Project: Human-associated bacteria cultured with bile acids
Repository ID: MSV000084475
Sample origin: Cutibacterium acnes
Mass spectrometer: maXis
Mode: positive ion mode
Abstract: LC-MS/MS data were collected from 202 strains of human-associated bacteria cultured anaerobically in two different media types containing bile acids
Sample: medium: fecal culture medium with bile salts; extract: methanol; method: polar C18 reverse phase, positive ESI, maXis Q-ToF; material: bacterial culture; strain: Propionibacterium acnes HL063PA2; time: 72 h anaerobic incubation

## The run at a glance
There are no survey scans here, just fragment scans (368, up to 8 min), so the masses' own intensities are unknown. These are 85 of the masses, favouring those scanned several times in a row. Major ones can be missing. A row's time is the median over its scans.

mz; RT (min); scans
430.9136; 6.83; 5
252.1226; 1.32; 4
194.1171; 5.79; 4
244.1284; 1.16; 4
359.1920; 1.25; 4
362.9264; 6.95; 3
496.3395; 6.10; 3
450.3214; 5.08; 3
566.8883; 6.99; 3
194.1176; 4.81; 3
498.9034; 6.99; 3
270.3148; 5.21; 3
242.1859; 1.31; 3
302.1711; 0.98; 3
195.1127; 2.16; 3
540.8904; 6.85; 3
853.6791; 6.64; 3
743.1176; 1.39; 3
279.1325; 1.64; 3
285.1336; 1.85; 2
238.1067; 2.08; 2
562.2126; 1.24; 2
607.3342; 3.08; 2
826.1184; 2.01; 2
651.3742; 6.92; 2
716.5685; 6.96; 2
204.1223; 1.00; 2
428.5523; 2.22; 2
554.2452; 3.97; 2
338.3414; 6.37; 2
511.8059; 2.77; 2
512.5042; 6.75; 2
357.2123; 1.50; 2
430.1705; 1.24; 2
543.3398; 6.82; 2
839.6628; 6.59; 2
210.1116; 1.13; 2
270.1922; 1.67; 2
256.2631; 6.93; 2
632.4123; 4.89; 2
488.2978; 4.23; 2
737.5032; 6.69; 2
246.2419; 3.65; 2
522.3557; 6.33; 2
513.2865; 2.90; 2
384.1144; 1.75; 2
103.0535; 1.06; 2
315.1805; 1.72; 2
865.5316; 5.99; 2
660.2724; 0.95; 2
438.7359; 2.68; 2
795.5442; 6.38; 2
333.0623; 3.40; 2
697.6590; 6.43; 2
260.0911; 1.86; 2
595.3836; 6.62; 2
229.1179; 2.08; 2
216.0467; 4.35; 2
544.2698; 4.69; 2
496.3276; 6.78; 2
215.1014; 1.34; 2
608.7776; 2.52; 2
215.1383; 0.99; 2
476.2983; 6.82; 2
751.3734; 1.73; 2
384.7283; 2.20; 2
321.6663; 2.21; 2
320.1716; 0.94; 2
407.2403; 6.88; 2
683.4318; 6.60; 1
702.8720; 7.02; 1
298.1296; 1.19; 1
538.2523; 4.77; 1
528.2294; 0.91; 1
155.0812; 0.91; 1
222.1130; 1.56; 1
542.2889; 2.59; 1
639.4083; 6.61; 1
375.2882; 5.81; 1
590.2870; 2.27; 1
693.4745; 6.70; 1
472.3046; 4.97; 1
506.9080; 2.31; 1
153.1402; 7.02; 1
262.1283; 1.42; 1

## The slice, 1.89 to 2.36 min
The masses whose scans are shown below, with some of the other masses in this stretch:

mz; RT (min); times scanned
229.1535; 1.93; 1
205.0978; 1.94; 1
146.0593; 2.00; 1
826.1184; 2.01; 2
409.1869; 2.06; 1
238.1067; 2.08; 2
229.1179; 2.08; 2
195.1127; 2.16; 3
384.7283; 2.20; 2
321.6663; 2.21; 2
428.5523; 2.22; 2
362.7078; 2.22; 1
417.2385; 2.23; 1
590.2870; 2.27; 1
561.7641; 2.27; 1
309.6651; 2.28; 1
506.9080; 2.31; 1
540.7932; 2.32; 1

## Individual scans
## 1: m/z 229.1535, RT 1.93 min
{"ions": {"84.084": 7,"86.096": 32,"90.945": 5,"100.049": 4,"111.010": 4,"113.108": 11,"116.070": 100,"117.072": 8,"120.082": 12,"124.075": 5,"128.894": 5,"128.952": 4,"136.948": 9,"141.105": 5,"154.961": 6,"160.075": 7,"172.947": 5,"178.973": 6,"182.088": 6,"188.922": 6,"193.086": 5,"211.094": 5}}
C11H21N2O3+; most likely C11H20N2O3 as [M+H]+. No structure assigned. Estimated probability 0.91. Class: Carboxylic acids and derivatives. A better scan would help confirm this.
Ranked candidates for C11H20N2O3 [M+H]+: H-Ile-Pro-OH, CCC(C)C(N)C(=O)N1CCCC1C(=O)O: 17%; Leucylproline, CC(C)CC(N)C(=O)N1CCCC1C(=O)O: 13%; not listed: 70%
Peaks: 86.096 = C5H12N+; 116.070 = C5H10NO2+; 124.075 = C7H10NO+

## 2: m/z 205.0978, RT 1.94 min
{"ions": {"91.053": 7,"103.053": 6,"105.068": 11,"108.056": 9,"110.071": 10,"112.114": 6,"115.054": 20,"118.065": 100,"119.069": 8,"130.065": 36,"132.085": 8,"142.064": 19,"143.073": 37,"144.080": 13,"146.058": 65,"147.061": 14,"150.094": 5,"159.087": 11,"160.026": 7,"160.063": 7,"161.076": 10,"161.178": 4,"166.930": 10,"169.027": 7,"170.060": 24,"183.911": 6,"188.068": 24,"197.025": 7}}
Composition C11H13N2O2+; not identified further. A better scan would help confirm this.

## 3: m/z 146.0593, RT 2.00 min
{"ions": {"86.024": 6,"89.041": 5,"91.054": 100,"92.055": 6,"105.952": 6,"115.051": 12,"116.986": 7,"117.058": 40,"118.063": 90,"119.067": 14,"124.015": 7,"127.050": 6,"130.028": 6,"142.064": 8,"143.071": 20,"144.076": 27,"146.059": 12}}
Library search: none. Formula: undetermined. Neutral losses: CO to 118.063. Small ions: 91.054 C7H7+. Commonly read as 91.054 (benzyl or tropylium), though other structures fit.

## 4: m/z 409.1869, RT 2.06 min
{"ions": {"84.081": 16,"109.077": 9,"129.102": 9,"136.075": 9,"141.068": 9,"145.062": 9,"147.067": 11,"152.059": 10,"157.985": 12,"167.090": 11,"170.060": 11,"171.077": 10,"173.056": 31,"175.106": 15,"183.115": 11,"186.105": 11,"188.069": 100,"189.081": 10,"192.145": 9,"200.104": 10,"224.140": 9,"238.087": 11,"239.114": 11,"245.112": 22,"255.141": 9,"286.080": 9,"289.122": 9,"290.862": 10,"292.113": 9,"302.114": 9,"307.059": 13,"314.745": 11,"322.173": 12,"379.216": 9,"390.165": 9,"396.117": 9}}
C22H25N4O4+; most likely C22H24N4O4 as [M+H]+. No structure assigned. A better scan would help confirm this. Estimated probability 0.81.
Peaks: 84.081 = C5H10N+; 129.102 = C6H13N2O+; 136.075 = C8H10NO+; 147.067 = C9H9NO+•; 170.060 = C11H8NO+; 175.106 = C7H15N2O3+; 183.115 = C14H15+; 188.069 = C11H10NO2+; 239.114 = C12H17NO4+•; 286.080 = C14H12N3O4+

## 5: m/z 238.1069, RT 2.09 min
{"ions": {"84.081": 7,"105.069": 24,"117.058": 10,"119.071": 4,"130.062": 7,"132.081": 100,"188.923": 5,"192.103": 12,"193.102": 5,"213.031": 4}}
C12H16NO4+; most likely C12H15NO4 as [M+H]+. No structure assigned. A better scan would help confirm this. Estimated probability 0.75.
Peaks: 84.081 = C5H10N+; 105.069 = C8H9+; 132.081 = C9H10N+

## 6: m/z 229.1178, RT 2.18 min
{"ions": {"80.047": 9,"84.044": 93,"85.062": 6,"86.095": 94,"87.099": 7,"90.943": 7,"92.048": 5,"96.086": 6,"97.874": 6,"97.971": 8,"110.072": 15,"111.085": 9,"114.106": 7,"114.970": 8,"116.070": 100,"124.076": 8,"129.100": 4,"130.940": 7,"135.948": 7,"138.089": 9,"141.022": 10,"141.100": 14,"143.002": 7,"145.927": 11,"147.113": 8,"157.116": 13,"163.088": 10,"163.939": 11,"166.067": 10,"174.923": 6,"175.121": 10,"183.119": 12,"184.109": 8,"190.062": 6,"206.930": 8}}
Best ion formula, uncertain: C10H17N2O4+. Estimated probability 0.55. Class: Carboxylic acids and derivatives.
Peaks: 84.044 = C4H6NO+; 86.095 = C5H12N+; 92.048 = C6H6N+; 116.070 = C5H10NO2+; 124.076 = C7H10NO+

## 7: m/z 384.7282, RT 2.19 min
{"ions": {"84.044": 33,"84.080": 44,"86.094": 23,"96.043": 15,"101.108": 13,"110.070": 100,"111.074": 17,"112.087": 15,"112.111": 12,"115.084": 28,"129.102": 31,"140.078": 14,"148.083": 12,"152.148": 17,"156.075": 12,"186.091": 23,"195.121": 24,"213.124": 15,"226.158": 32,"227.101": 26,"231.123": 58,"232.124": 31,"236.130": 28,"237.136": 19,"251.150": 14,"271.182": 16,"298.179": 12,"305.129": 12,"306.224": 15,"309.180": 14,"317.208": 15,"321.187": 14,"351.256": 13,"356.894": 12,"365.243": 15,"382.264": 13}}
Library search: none. Formula: undetermined. Small ions: 156.075 C6H10N3O2+, 129.102 C6H13N2O+, 112.111 C7H14N+, 110.070 C5H8N3+, 84.080 C5H10N+, 84.044 C4H6NO+. Commonly read as 110.070 (histidine immonium), 84.080 (lysine or pipecolate immonium), 84.044 (glutamate or glutamine fragment), though other structures fit.

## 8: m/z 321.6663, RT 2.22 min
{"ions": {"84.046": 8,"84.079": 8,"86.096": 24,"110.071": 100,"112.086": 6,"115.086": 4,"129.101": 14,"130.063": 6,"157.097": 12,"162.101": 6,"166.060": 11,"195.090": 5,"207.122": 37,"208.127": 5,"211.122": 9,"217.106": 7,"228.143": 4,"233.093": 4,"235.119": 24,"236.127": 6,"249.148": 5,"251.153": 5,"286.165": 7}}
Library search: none. Formula: undetermined. Small ions: 112.086 C5H10N3+, 110.071 C5H8N3+, 86.096 C5H12N+. Commonly read as 110.071 (histidine immonium), 86.096 (leucine or isoleucine immonium), though other structures fit.

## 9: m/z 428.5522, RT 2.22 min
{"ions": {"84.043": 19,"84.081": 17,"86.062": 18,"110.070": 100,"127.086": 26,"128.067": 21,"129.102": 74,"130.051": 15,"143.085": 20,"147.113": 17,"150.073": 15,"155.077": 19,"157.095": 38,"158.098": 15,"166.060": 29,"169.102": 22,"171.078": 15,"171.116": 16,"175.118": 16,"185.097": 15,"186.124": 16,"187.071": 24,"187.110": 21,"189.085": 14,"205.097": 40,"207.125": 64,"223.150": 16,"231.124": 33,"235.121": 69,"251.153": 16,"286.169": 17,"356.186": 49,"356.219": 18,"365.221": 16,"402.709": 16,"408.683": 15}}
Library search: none. Formula: undetermined. Small ions: 171.116 C13H15+, 166.060 C7H8N3O2+, 143.085 C11H11+, 129.102 C6H13N2O+, 127.086 C6H11N2O+, 110.070 C5H8N3+. Commonly read as 110.070 (histidine immonium), though other structures fit.

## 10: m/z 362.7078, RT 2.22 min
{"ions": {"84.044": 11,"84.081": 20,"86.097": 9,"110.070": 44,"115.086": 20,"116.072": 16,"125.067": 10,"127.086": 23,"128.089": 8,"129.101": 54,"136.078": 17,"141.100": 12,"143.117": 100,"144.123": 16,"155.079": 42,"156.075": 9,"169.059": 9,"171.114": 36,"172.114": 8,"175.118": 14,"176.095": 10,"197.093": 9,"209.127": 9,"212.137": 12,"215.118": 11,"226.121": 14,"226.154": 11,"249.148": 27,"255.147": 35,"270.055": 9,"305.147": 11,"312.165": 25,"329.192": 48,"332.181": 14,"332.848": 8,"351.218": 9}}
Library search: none. Formula: undetermined. Small ions: 156.075 C6H10N3O2+, 143.117 C7H15N2O+, 127.086 C6H11N2O+, 115.086 C5H11N2O+, 110.070 C5H8N3+, 84.081 C5H10N+, 84.044 C4H6NO+. Commonly read as 110.070 (histidine immonium), 84.081 (lysine or pipecolate immonium), though other structures fit.

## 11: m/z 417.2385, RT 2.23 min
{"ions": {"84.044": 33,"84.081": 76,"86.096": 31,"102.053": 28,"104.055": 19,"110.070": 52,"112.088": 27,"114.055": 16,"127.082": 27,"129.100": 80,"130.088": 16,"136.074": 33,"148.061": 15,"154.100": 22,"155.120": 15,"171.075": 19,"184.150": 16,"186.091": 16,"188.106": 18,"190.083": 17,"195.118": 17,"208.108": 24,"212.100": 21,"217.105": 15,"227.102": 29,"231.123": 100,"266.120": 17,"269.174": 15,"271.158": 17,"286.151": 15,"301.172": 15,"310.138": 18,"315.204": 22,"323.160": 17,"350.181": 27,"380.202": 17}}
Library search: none. Formula: undetermined. Small ions: 171.075 C7H11N2O3+, 148.061 C6H6N5+, 110.070 C5H8N3+, 86.096 C5H12N+, 84.081 C5H10N+, 84.044 C4H6NO+. Commonly read as 110.070 (histidine immonium), 86.096 (leucine or isoleucine immonium), 84.081 (lysine or pipecolate immonium), though other structures fit.

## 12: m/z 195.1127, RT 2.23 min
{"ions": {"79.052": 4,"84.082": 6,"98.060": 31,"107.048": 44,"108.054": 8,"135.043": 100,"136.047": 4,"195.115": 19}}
Composition C10H15N2O2+; not identified further. A better scan would help confirm this. Estimated probability 0.97.
Ranked candidates for C10H14N2O2 [M+H]+: 2-aminoethyl 4-(aminomethyl)benzoate, NCCOC(=O)c1ccc(CN)cc1: 5%; N-(2-aminoethyl)-2-(4-hydroxyphenyl)acetamide, NCCNC(=O)Cc1ccc(O)cc1: 3%; 4-[(2-aminoethylamino)methyl]benzoic acid, NCCNCc1ccc(C(=O)O)cc1: 3%; not listed: 89%
Peaks: 98.060 = C5H8NO+; 107.048 = C7H7O+; 135.043 = C8H7O2+

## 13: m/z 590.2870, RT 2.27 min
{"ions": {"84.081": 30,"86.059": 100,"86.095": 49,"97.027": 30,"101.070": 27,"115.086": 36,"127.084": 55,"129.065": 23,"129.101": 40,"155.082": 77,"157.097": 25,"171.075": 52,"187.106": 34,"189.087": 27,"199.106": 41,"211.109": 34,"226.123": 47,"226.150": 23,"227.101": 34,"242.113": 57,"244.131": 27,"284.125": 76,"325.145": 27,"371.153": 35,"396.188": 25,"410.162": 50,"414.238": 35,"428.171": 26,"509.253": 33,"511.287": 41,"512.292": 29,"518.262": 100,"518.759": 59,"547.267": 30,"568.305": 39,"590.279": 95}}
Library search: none. Formula: undetermined. Small ions: 171.075 C7H11N2O3+, 129.101 C6H13N2O+, 129.065 C5H9N2O2+, 115.086 C5H11N2O+, 101.070 C4H9N2O+, 86.059 C4H8NO+, 84.081 C5H10N+. Commonly read as 84.081 (lysine or pipecolate immonium), though other structures fit.

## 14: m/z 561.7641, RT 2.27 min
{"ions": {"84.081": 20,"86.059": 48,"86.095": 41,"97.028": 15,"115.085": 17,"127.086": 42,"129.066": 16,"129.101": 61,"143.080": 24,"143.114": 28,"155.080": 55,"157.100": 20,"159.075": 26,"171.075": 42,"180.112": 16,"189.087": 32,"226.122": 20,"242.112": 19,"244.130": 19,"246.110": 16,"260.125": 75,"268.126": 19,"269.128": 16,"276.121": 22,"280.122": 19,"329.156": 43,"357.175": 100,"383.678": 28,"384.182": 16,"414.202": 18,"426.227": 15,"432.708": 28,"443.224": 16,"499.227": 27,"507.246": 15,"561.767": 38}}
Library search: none. Formula: undetermined. Small ions: 171.075 C7H11N2O3+, 159.075 C6H11N2O3+, 157.100 C12H13+, 129.066 C5H9N2O2+, 127.086 C6H11N2O+, 97.028 C5H5O2+, 86.095 C5H12N+, 86.059 C4H8NO+, 84.081 C5H10N+. Commonly read as 86.095 (leucine or isoleucine immonium), 84.081 (lysine or pipecolate immonium), though other structures fit.

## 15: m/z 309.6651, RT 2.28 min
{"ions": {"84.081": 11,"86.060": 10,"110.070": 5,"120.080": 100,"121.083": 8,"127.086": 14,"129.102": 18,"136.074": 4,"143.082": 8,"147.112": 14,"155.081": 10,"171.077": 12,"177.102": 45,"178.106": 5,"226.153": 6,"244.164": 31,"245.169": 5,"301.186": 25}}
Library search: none. Formula: undetermined. Small ions: 86.060 C4H8NO+, 84.081 C5H10N+.

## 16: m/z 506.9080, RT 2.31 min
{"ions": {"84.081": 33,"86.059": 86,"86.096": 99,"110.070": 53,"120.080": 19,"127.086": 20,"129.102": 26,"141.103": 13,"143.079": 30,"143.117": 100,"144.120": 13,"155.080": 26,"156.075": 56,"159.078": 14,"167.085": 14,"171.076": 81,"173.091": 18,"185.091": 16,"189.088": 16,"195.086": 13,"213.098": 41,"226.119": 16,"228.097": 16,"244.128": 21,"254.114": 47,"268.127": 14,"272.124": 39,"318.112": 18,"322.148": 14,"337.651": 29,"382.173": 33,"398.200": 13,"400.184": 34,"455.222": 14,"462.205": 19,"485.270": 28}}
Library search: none. Formula: undetermined. Small ions: 173.091 C7H13N2O3+, 167.085 C13H11+, 143.117 C7H15N2O+, 129.102 C6H13N2O+, 127.086 C6H11N2O+, 120.080 C8H10N+, 110.070 C5H8N3+, 86.096 C5H12N+, 86.059 C4H8NO+. Commonly read as 120.080 (phenylalanine immonium), 110.070 (histidine immonium), 86.096 (leucine or isoleucine immonium), though other structures fit.

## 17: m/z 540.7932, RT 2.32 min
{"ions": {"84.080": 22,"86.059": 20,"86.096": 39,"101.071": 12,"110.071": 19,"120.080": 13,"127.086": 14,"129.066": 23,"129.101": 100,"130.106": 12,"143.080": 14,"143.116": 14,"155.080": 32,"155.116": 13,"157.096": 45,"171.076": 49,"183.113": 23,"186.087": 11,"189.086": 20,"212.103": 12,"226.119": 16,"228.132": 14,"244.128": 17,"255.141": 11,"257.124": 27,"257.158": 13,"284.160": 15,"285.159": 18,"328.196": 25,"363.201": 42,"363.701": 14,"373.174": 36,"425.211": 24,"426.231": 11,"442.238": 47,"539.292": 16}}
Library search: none. Formula: undetermined. Small ions: 157.096 C7H13N2O2+, 129.101 C6H13N2O+, 127.086 C6H11N2O+, 120.080 C8H10N+, 86.096 C5H12N+, 84.080 C5H10N+. Commonly read as 86.096 (leucine or isoleucine immonium), 84.080 (lysine or pipecolate immonium), though other structures fit.

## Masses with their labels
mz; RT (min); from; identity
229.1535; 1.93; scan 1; probably C11H20N2O3 [M+H]+
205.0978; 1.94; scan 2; probably C11H13N2O2+
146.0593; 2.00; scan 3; unknown
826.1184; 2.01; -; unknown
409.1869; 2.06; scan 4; probably C22H24N4O4 [M+H]+
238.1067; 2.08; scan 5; probably C12H15NO4 [M+H]+
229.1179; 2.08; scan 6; tentatively C10H17N2O4+
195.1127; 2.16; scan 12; probably C10H15N2O2+
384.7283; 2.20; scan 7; unknown
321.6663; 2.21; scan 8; unknown
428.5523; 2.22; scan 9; unknown
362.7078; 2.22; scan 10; unknown
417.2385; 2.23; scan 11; unknown
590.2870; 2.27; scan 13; unknown
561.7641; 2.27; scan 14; unknown
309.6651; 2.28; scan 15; unknown
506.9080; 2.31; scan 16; unknown
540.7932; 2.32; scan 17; unknown